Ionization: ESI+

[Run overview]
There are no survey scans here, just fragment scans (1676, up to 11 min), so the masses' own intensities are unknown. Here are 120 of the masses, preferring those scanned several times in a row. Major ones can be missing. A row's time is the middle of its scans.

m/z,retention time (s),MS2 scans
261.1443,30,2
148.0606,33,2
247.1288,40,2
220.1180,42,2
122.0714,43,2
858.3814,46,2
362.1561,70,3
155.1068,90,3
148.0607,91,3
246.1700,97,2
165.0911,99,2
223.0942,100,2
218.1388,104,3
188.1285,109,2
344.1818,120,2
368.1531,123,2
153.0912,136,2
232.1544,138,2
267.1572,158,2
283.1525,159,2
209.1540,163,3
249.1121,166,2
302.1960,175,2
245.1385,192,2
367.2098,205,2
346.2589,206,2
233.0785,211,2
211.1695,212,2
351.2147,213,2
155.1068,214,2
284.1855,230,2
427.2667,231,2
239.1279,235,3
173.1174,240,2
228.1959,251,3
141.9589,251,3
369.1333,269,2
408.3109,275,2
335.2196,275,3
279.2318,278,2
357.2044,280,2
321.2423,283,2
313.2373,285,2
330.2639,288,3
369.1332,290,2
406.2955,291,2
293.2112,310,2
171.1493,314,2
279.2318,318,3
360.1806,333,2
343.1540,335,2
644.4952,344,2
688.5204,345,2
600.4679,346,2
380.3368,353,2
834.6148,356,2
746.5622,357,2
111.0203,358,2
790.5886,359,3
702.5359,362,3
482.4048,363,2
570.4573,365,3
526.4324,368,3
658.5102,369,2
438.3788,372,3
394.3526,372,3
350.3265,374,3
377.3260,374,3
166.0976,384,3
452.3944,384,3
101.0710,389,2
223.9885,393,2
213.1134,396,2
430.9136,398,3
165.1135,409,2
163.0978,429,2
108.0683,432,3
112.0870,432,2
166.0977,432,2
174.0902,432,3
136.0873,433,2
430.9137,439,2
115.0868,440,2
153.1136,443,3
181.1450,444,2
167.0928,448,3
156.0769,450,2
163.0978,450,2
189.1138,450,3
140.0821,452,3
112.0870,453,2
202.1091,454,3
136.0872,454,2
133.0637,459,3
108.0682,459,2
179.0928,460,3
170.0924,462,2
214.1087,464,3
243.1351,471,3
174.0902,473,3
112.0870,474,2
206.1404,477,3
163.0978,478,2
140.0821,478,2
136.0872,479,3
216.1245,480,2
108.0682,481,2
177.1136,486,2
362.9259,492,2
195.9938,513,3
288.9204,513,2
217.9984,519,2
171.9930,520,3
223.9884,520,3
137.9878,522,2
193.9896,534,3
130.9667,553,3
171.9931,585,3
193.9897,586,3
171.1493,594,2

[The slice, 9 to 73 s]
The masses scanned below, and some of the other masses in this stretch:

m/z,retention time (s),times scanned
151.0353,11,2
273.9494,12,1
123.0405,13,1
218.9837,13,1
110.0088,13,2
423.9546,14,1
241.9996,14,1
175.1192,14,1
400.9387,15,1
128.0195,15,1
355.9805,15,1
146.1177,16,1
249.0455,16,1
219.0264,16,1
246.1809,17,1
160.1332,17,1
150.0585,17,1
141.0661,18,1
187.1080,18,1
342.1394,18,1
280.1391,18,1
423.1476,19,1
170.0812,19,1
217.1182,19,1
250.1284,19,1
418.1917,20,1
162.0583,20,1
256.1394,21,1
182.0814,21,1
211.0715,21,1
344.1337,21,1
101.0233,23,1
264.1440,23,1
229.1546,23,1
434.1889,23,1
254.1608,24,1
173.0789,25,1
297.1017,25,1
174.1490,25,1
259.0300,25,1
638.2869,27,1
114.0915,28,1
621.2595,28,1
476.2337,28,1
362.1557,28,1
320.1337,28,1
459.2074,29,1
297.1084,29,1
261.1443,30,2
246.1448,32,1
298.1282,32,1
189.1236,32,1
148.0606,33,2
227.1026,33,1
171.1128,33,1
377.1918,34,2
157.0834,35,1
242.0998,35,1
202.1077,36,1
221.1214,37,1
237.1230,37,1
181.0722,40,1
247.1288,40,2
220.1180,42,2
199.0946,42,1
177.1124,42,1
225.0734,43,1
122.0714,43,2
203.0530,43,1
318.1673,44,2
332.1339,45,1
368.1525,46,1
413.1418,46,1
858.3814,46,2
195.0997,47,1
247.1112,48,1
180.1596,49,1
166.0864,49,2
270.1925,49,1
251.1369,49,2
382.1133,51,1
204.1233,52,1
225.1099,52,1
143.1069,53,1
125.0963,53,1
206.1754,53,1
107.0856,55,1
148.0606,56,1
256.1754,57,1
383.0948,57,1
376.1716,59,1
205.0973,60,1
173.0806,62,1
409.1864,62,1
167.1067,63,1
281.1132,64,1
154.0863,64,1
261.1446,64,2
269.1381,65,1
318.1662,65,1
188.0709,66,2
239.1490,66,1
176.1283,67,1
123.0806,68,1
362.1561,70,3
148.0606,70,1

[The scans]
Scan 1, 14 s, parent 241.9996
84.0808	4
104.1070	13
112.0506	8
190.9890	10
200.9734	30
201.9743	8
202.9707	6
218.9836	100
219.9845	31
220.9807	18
Likely inorganic or metal-containing ion. Confidence 0.80.

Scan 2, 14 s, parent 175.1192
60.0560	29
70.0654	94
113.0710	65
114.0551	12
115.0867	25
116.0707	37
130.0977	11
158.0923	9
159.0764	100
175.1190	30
Likely Arginine, NC(N)=NCCCC(N)C(=O)O (C6H14N4O2, [M+H]+). Confidence 0.87. Class: Carboxylic acids and derivatives.
Fragment ions:
  70.0654 C4H8N+
  113.0710 C5H9N2O+
  114.0551 C5H8NO2+
  115.0867 C5H11N2O+
  116.0707 C5H10NO2+
  130.0977 C5H12N3O+
  158.0923 C6H12N3O2+
  175.1190 C6H15N4O2+ (precursor)
Ranked candidates for C6H14N4O2 [M+H]+:
  87% Arginine, NC(N)=NCCCC(N)C(=O)O
  13% not listed

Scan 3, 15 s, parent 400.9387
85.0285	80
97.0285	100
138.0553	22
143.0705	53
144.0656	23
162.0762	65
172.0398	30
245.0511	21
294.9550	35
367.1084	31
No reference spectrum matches. No confident formula. Fragments with one fitting formula: 162.0762 C6H12NO4+, 144.0656 C6H10NO3+, 143.0705 C7H11O3+, 138.0553 C7H8NO2+, 97.0285 C5H5O2+, 85.0285 C4H5O2+.

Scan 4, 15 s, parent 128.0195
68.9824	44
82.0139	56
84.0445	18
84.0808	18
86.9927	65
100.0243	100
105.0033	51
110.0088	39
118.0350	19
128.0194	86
Likely magnesium adduct ion: MgC3H6NO3+. Confidence 0.73.

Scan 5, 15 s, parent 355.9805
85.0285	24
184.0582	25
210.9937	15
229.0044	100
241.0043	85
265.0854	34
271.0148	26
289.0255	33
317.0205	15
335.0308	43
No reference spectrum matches. No confident formula. Fragments with one fitting formula: 85.0285 C4H5O2+.

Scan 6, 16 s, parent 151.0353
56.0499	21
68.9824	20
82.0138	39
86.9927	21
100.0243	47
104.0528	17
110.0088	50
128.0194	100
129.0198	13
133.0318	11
Likely magnesium adduct ion: MgC5H7N2O2+. A better scan would help confirm this. Confidence 0.77.

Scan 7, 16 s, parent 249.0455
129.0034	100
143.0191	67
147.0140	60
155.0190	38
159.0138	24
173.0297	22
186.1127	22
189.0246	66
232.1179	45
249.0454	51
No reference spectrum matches. No confident formula. Losses from the precursor: C2H4O2 to 189.0246.

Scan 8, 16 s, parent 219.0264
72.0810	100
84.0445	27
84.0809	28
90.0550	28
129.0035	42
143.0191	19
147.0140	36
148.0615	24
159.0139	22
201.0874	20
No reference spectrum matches. No confident formula. Fragments with one fitting formula: 90.0550 C3H8NO2+, 84.0445 C4H6NO+. Commonly read as 84.0445 (glutamate or glutamine fragment), though other structures fit.

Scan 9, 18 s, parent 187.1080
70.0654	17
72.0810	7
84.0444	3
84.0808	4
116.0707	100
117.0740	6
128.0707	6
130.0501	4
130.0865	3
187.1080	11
[M+H]+ of C8H14N2O3; probably Alanyl-proline, CC(N)C(=O)N1CCCC1C(=O)O or a near isomer. Confidence 0.72.
Fragment ions:
  70.0654 C4H8N+
  72.0810 C4H10N+
  84.0808 C5H10N+
  116.0707 C5H10NO2+
  128.0707 C6H10NO2+
  187.1080 C8H15N2O3+ (precursor)

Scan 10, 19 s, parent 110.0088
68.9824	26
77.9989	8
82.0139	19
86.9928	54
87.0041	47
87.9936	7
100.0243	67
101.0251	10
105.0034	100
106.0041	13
Likely magnesium adduct ion: MgC3H4NO2+. Confidence 0.96.

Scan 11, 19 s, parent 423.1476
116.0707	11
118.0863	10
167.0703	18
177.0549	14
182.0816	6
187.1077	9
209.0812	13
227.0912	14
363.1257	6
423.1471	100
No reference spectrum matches. No confident formula. Losses from the precursor: C2H4O2 to 363.1257. Fragments with one fitting formula: 118.0863 C5H12NO2+, 116.0707 C5H10NO2+.

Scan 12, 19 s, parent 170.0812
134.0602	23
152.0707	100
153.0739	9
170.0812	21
Likely pyridoxine, Cc1ncc(CO)c(CO)c1O (C8H11NO3, [M+H]+). Confidence 0.90.
Fragment ions:
  134.0602 C8H8NO+
  152.0707 C8H10NO2+
  170.0812 C8H12NO3+ (precursor)
Ranked candidates for C8H11NO3 [M+H]+:
  90% pyridoxine, Cc1ncc(CO)c(CO)c1O
  10% not listed

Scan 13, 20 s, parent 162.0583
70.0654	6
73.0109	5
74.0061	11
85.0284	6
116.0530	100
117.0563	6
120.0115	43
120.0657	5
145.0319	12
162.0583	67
[M+H]+ of C6H11NO2S; best candidate, uncertain: S-allyl-L-cysteine, C=CCSCC(N)C(=O)O. Confidence 0.57. Class: Carboxylic acids and derivatives.
Fragment ions:
  70.0654 C4H8N+
  73.0109 C3H5S+
  74.0061 C2H4NS+
  85.0284 C4H5O2+
  116.0530 C5H10NS+
  120.0115 C3H6NO2S+
  145.0319 C6H9O2S+
  162.0583 C6H12NO2S+ (precursor)
Ranked candidates for C6H11NO2S [M+H]+:
  57% S-allyl-L-cysteine, C=CCSCC(N)C(=O)O
  5% 6-methylthiomorpholine-3-carboxylic acid, CC1CNC(C(=O)O)CS1
  3% 5-methylthiomorpholine-3-carboxylic acid, CC1CSCC(C(=O)O)N1
  35% not listed

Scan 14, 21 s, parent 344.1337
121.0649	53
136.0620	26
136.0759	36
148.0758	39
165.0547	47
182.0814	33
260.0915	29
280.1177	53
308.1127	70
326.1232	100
[M+H]+ of C15H21NO8; probably N-Fructosyl tyrosine, O=C(O)C(Cc1ccc(O)cc1)NCC1(O)OC(CO)C(O)C1O or a near isomer. Confidence 0.78.
Fragment ions:
  121.0649 C8H9O+
  136.0759 C8H10NO+
  148.0758 C9H10NO+
  165.0547 C9H9O3+
  182.0814 C9H12NO3+
  260.0915 C14H14NO4+
  280.1177 C14H18NO5+
  308.1127 C15H18NO6+
  326.1232 C15H20NO7+
Ranked candidates for C15H21NO8 [M+H]+:
  32% N-Fructosyl tyrosine, O=C(O)C(Cc1ccc(O)cc1)NCC1(O)OC(CO)C(O)C1O
  19% N-(1-deoxy-fructopyranos-1-yl)-tyrosine betaine, O=C(O)C(Cc1ccc(O)cc1)NCC1(O)OCC(O)C(O)C1O
  10% O=C(O)C(Cc1ccc(O)cc1)NCC(=O)C(O)C(O)C(O)CO
  39% not listed

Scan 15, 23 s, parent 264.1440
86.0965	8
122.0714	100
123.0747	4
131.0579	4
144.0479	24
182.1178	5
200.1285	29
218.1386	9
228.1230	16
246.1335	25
Best ion formula, uncertain: C11H22NO6+.

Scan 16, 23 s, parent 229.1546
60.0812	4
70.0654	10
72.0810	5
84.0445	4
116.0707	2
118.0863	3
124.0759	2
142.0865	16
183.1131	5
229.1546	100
[M]+ of C11H21N2O3; best candidate, uncertain: Tmap, CC(C(=O)N1CCCC1C(=O)[O-])[N+](C)(C)C. Confidence 0.66.
Fragment ions:
  60.0812 C3H10N+
  70.0654 C4H8N+
  72.0810 C4H10N+
  84.0445 C4H6NO+
  116.0707 C5H10NO2+
  118.0863 C5H12NO2+
  124.0759 C7H10NO+
  142.0865 C7H12NO2+
  183.1131 C9H15N2O2+
  229.1546 C11H21N2O3+ (precursor)
Ranked candidates for C11H20N2O3 [M]+:
  66% Tmap, CC(C(=O)N1CCCC1C(=O)[O-])[N+](C)(C)C
  34% not listed

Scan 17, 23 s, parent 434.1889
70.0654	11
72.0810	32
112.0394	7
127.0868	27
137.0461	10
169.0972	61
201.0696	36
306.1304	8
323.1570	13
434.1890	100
C17H32N5O4S2+; most likely C17H31N5O4S2 as [M+H]+. No structure assigned. Confidence 0.87.
Fragment ions:
  70.0654 C4H8N+
  72.0810 C4H10N+
  112.0394 C5H6NO2+
  127.0868 C6H11N2O+
  169.0972 C8H13N2O2+
  306.1304 C12H24N3O2S2+
  323.1570 C12H27N4O2S2+
  434.1890 C17H32N5O4S2+ (precursor)

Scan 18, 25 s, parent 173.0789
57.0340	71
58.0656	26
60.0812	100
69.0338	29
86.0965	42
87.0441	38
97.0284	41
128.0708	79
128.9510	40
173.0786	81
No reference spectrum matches. No confident formula. Fragments with one fitting formula: 128.0708 C6H10NO2+, 97.0284 C5H5O2+.

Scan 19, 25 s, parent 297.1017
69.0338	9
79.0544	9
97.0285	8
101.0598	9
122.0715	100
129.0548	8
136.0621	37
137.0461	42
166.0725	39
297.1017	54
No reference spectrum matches. No confident formula. Fragments with one fitting formula: 137.0461 C5H5N4O+, 129.0548 C6H9O3+, 122.0715 C6H8N3+, 101.0598 C5H9O2+, 97.0285 C5H5O2+, 79.0544 C6H7+, 69.0338 C4H5O+.

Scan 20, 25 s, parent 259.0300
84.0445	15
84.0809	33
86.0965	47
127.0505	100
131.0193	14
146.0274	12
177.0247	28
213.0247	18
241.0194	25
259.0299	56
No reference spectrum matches. Ranked ion formulas (unconfirmed): C10H12ClN2O2S+ 0.76; C9H12N2O3PS+ 0.23. The first would be C10H11ClN2O2S as [M+H]+. Assuming C10H12ClN2O2S+: assigned ions: 241.0194 C10H10ClN2OS+, 213.0247 C9H10ClN2S+, 177.0247 C6H10ClN2S+, 146.0274 C5H8NO2S+, 127.0505 C5H7N2O2+, 84.0809 C5H10N+, 84.0445 C4H6NO+. Losses from the precursor: H2O to 241.0194, CH2O2 to 213.0247.

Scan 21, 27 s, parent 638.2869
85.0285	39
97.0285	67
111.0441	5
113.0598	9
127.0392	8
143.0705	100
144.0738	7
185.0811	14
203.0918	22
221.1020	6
C24H48NO18+; most likely C24H44O18 as [M+NH4]+. No structure assigned. Confidence 0.89.
Fragment ions:
  85.0285 C4H5O2+
  97.0285 C5H5O2+
  111.0441 C6H7O2+
  113.0598 C6H9O2+
  127.0392 C6H7O3+
  143.0705 C7H11O3+
  185.0811 C9H13O4+
  203.0918 C9H15O5+
  221.1020 C9H17O6+

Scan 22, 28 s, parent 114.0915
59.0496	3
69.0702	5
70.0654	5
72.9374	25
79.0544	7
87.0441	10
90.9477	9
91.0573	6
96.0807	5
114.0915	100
The ion is C6H12NO+.

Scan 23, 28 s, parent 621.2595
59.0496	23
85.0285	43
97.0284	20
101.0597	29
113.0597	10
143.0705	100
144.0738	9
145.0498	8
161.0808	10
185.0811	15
Comes out with scan 21, and the two masses fit one molecule, C24H44O18, as [M+NH4]+ there and [M+H]+ here. The ion is then C24H45O18+.
Fragment ions:
  59.0496 C3H7O+
  85.0285 C4H5O2+
  97.0284 C5H5O2+
  101.0597 C5H9O2+
  113.0597 C6H9O2+
  143.0705 C7H11O3+
  145.0498 C6H9O4+
  161.0808 C7H13O4+
  185.0811 C9H13O4+

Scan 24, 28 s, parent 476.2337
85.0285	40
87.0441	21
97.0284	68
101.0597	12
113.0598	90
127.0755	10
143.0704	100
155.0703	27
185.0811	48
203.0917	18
C18H38NO13+; most likely C18H34O13 as [M+NH4]+. No structure assigned. Confidence 0.88.
Fragment ions:
  85.0285 C4H5O2+
  87.0441 C4H7O2+
  97.0284 C5H5O2+
  101.0597 C5H9O2+
  113.0598 C6H9O2+
  127.0755 C7H11O2+
  143.0704 C7H11O3+
  155.0703 C8H11O3+
  185.0811 C9H13O4+
  203.0917 C9H15O5+

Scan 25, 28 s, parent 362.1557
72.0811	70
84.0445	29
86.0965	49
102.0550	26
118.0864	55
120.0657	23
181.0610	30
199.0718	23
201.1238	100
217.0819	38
Tentatively Glu-Asp-Val, CC(C)C(NC(=O)C(CC(=O)O)NC(=O)C(N)CCC(=O)O)C(=O)O or a related isomer (C14H23N3O8, [M+H]+). Confidence 0.51.
Fragment ions:
  72.0811 C4H10N+
  84.0445 C4H6NO+
  86.0965 C5H12N+
  102.0550 C4H8NO2+
  118.0864 C5H12NO2+
  120.0657 C4H10NO3+
  181.0610 C8H9N2O3+
  199.0718 C8H11N2O4+
  201.1238 C9H17N2O3+
  217.0819 C8H13N2O5+

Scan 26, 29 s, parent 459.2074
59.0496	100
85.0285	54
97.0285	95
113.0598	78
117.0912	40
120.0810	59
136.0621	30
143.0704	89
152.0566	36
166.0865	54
Appears at about the same time as scan 24, and together they fit one molecule, C18H34O13, as [M+NH4]+ there and [M+H]+ here. Without that clue: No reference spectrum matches. No confident formula. Fragments with one fitting formula: 166.0865 C9H12NO2+, 143.0704 C7H11O3+, 136.0621 C5H6N5+, 120.0810 C8H10N+, 117.0912 C6H13O2+, 113.0598 C6H9O2+, 97.0285 C5H5O2+, 85.0285 C4H5O2+, 59.0496 C3H7O+. Commonly read as 136.0621 (protonated adenine), 120.0810 (phenylalanine immonium), though other structures fit.

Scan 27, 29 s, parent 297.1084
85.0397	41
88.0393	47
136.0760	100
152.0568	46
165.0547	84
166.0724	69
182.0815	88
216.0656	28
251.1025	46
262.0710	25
Tentatively Aspartyltyrosine, NC(CC(=O)O)C(=O)NC(Cc1ccc(O)cc1)C(=O)O or a related isomer (C13H16N2O6, [M+H]+). Confidence 0.58.
Fragment ions:
  85.0397 C3H5N2O+
  88.0393 C3H6NO2+
  136.0760 C8H10NO+
  165.0547 C9H9O3+
  182.0815 C9H12NO3+
  216.0656 C12H10NO3+
  251.1025 C12H15N2O4+
  262.0710 C13H12NO5+

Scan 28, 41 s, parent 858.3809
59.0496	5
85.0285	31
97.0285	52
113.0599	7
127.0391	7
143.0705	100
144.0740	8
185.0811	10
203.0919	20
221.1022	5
Best ion formula, uncertain: C33H64NO24+. Confidence 0.58.
Fragment ions:
  59.0496 C3H7O+
  85.0285 C4H5O2+
  97.0285 C5H5O2+
  113.0599 C6H9O2+
  127.0391 C6H7O3+
  143.0705 C7H11O3+
  185.0811 C9H13O4+
  203.0919 C9H15O5+
  221.1022 C9H17O6+

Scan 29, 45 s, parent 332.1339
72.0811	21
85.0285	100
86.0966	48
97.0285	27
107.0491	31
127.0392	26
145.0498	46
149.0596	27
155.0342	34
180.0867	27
The ion is C14H22NO8+. Confidence 1.00.
Fragment ions:
  85.0285 C4H5O2+
  97.0285 C5H5O2+
  107.0491 C7H7O+
  127.0392 C6H7O3+
  145.0498 C6H9O4+
  149.0596 C9H9O2+
  155.0342 C7H7O4+
  180.0867 C6H14NO5+

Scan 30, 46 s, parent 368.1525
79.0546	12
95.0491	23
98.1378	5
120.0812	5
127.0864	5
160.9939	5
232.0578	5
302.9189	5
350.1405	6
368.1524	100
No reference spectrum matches. No confident formula. Fragments with one fitting formula: 127.0864 C6H11N2O+, 120.0812 C8H10N+, 95.0491 C6H7O+, 79.0546 C6H7+. Commonly read as 120.0812 (phenylalanine immonium), though other structures fit.

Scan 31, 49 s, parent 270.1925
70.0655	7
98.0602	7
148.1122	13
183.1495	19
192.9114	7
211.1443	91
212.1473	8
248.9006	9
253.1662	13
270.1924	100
C12H24N5O2+; most likely C12H23N5O2 as [M+H]+. No structure assigned. Confidence 0.93.
Fragment ions:
  70.0655 C4H8N+
  98.0602 C5H8NO+
  148.1122 C10H14N+
  183.1495 C10H19N2O+
  211.1443 C11H19N2O2+
  253.1662 C12H21N4O2+
  270.1924 C12H24N5O2+ (precursor)
Ranked candidates for C12H23N5O2 [M+H]+:
  36% cyclo(L-Leu-Arg), CC(C)CC1NC(=O)C(CCCNC(=N)N)NC1=O
  8% CCC(C)C1NC(=O)C(CCCNC(=N)N)NC1=O (in silico)
  56% not listed

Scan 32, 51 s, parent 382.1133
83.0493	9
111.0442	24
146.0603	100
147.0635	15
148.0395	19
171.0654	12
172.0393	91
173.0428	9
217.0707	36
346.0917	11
C17H20NO9+; most likely C17H19NO9 as [M+H]+. No structure assigned. Confidence 0.98.
Fragment ions:
  83.0493 C5H7O+
  111.0442 C6H7O2+
  146.0603 C9H8NO+
  148.0395 C8H6NO2+
  171.0654 C8H11O4+
  172.0393 C10H6NO2+
  217.0707 C9H13O6+
  346.0917 C17H16NO7+
Ranked candidates for C17H19NO9 [M+H]+:
  20% O=C(CC1(O)C(=O)Nc2ccccc21)OC1CC(O)(C(=O)O)CC(O)C1O (in silico)
  80% not listed

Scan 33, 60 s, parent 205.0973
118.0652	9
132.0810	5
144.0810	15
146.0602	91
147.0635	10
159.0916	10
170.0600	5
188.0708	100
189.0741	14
Tryptophan, C11H12N2O2, [M+H]+, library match (level 2). SMILES NC(Cc1c[nH]c2ccccc12)C(=O)O Could also be O=C(O)CNCc1c[nH]c2ccccc12.
Fragment ions:
  118.0652 C8H8N+
  132.0810 C9H10N+
  144.0810 C10H10N+
  146.0602 C9H8NO+
  159.0916 C10H11N2+
  170.0600 C11H8NO+
  188.0708 C11H10NO2+

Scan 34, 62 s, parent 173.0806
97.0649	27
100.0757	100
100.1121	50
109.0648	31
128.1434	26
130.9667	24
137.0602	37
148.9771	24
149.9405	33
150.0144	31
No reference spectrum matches. No confident formula. Losses from the precursor: 2 H2O to 137.0602, CH2O2 + H2O to 109.0648. Fragments with one fitting formula: 109.0648 C7H9O+, 100.0757 C5H10NO+, 97.0649 C6H9O+.

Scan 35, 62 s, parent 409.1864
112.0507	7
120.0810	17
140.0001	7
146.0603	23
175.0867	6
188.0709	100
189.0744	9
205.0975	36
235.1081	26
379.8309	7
Elutes with scan 33, and together they fit one molecule, C11H12N2O2, as [M+H]+ there and [2M+H]+ here. So this ion is probably C22H25N4O4+.
Fragment ions:
  112.0507 C4H6N3O+
  120.0810 C8H10N+
  146.0603 C9H8NO+
  175.0867 C10H11N2O+
  188.0709 C11H10NO2+
  205.0975 C11H13N2O2+
  235.1081 C12H15N2O3+
Ranked candidates for C22H24N4O4 [M+H]+:
  33% NCC(=O)NC(Cc1ccccc1)C(=O)NC(Cc1c[nH]c2ccccc12)C(=O)O
  9% NC(Cc1ccccc1)C(=O)NCC(=O)NC(Cc1c[nH]c2ccccc12)C(=O)O
  58% not listed

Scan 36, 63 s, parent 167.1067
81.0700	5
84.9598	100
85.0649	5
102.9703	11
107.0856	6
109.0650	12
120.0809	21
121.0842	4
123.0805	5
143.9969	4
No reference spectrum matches. No confident formula. Fragments with one fitting formula: 123.0805 C8H11O+, 120.0809 C8H10N+, 109.0650 C7H9O+, 107.0856 C8H11+. Commonly read as 120.0809 (phenylalanine immonium), though other structures fit.

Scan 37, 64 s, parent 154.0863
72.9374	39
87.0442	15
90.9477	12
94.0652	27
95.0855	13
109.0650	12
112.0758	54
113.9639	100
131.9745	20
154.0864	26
Best ion formula, uncertain: C8H12NO2+.

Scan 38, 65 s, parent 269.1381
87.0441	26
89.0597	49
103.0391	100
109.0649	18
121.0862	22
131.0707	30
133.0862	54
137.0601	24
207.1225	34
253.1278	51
C14H21O5+; most likely C14H20O5 as [M+H]+. No structure assigned. A better scan would help confirm this. Confidence 0.81.
Fragment ions:
  87.0441 C4H7O2+
  89.0597 C4H9O2+
  103.0391 C4H7O3+
  109.0649 C7H9O+
  121.0862 C5H13O3+
  131.0707 C6H11O3+
  133.0862 C6H13O3+
  137.0601 C8H9O2+

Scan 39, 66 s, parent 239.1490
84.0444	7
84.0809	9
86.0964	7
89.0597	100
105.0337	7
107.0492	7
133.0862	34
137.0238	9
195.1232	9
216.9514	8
[M+H]+ of C10H22O6; best candidate, uncertain: pentaethylene glycol, OCCOCCOCCOCCOCCO. Confidence 0.57.
Fragment ions:
  89.0597 C4H9O2+
  105.0337 C7H5O+
  107.0492 C7H7O+
  133.0862 C6H13O3+
  195.1232 C8H19O5+
Ranked candidates for C10H22O6 [M+H]+:
  57% pentaethylene glycol, OCCOCCOCCOCCOCCO
  43% not listed

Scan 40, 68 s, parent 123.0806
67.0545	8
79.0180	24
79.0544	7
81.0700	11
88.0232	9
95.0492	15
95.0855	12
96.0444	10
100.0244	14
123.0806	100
The ion is C8H11O+. Possibly formed in the source.

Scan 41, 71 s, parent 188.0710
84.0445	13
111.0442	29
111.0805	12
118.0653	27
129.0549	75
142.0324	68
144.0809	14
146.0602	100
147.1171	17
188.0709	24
Best ion formula, uncertain: C11H10NO2+.

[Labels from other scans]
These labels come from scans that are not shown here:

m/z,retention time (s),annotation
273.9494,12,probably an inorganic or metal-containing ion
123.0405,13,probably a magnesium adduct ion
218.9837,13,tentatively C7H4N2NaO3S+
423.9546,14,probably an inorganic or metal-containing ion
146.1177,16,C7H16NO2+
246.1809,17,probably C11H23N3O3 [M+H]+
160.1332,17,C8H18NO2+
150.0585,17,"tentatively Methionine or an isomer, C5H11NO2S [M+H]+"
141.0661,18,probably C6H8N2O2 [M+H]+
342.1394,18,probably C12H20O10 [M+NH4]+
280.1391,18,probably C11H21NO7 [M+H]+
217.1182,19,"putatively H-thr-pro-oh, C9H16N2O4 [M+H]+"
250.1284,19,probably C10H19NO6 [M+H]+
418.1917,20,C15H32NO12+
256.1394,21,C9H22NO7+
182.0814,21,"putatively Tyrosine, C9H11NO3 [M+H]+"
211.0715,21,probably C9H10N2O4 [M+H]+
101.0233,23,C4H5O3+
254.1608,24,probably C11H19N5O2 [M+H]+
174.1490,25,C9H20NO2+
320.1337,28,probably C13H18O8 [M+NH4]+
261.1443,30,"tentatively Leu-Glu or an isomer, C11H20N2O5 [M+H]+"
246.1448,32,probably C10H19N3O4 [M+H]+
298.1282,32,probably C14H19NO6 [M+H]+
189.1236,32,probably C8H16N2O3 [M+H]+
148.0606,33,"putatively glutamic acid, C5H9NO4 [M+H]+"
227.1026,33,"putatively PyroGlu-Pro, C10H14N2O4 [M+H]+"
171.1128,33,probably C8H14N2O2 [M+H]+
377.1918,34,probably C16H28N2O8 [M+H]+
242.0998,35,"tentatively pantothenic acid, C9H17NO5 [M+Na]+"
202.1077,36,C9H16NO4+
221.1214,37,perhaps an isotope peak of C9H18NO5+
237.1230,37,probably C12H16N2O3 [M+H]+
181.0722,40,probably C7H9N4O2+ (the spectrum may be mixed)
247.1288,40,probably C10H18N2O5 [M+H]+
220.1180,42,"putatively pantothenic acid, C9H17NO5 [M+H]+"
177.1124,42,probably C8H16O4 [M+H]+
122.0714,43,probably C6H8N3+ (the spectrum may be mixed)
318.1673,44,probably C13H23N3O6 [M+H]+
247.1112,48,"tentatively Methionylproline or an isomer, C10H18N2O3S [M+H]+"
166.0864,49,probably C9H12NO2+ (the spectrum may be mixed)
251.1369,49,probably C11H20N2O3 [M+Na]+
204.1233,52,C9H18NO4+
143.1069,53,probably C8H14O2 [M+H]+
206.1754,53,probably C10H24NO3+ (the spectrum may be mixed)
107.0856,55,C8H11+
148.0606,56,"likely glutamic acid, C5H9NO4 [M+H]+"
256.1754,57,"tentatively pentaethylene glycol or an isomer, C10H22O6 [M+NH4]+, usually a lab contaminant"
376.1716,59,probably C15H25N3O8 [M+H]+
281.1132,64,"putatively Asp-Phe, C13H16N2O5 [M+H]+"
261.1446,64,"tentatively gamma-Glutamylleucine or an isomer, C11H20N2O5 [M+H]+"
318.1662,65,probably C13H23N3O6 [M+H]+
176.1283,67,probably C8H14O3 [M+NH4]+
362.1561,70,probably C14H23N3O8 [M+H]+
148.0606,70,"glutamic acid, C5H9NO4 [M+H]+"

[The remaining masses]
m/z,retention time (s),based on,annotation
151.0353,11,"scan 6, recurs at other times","probably a magnesium adduct ion (perhaps background, or a peak's tail)"
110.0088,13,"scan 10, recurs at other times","probably a magnesium adduct ion (perhaps background, or a peak's tail)"
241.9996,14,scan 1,probably an inorganic or metal-containing ion
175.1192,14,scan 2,"likely Arginine, C6H14N4O2 [M+H]+"
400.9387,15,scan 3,unknown
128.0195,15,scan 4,probably a magnesium adduct ion
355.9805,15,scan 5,unknown
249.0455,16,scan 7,unknown
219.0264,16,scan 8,unknown
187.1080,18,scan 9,"likely Alanyl-proline or an isomer, C8H14N2O3 [M+H]+"
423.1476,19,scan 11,unknown
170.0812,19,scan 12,"likely pyridoxine, C8H11NO3 [M+H]+"
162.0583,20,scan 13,"tentatively S-allyl-L-cysteine, C6H11NO2S [M+H]+"
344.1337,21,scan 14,"likely N-Fructosyl tyrosine or an isomer, C15H21NO8 [M+H]+"
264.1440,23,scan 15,tentatively C11H22NO6+
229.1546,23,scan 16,"tentatively Tmap, C11H21N2O3 [M]+"
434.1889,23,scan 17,probably C17H31N5O4S2 [M+H]+
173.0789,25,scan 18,unknown
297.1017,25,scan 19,unknown
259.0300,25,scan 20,unknown
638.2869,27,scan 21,probably C24H44O18 [M+NH4]+
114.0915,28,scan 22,probably C6H12NO+
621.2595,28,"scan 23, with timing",probably [M+H]+ of the molecule that gives 638.2869 (C24H44O18)
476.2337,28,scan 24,probably C18H34O13 [M+NH4]+
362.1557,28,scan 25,"tentatively Glu-Asp-Val or an isomer, C14H23N3O8 [M+H]+"
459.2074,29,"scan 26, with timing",probably [M+H]+ of the molecule that gives 476.2337 (C18H34O13)
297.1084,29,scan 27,"tentatively Aspartyltyrosine or an isomer, C13H16N2O6 [M+H]+"
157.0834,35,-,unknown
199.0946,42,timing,probably [M+Na]+ of the molecule that gives 177.1124 (C8H16O4)
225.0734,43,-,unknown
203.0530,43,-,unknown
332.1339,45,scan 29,C14H22NO8+
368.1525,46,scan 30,unknown
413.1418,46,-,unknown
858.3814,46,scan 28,tentatively C33H64NO24+
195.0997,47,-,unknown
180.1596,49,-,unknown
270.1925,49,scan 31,probably C12H23N5O2 [M+H]+
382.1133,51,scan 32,probably C17H19NO9 [M+H]+
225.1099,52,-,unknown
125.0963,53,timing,probably [M+H-H2O]+ of the molecule that gives 143.1069 (C8H14O2)
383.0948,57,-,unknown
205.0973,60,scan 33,"putatively Tryptophan or an isomer, C11H12N2O2 [M+H]+"
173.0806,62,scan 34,unknown
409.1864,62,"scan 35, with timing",probably [2M+H]+ of the molecule that gives 205.0973 (putatively Tryptophan or an isomer)
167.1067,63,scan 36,unknown
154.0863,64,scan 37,tentatively C8H12NO2+
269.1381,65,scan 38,probably C14H20O5 [M+H]+
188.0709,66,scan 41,tentatively C11H10NO2+
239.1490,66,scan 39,"tentatively pentaethylene glycol, C10H22O6 [M+H]+, usually a lab contaminant"
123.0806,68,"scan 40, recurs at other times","probably C8H11O+ (perhaps background, or a peak's tail)"

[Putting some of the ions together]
- At 27 s, 2 masses probably come from one molecule, C24H44O18: 638.2869 [M+NH4]+ and 621.2595 [M+H]+.
- At 28 s, 2 masses probably come from one molecule, C18H34O13: 476.2337 [M+NH4]+ and 459.2074 [M+H]+.
- At 42 s, 2 masses probably come from one molecule, C8H16O4: 177.1124 [M+H]+ and 199.0946 [M+Na]+.
- At 53 s, 2 masses probably come from one molecule, C8H14O2: 143.1069 [M+H]+ and 125.0963 [M+H-H2O]+.
- At 60 s, 2 masses probably come from one molecule, putatively Tryptophan or an isomer (C11H12N2O2): 205.0973 [M+H]+ and 409.1864 [2M+H]+.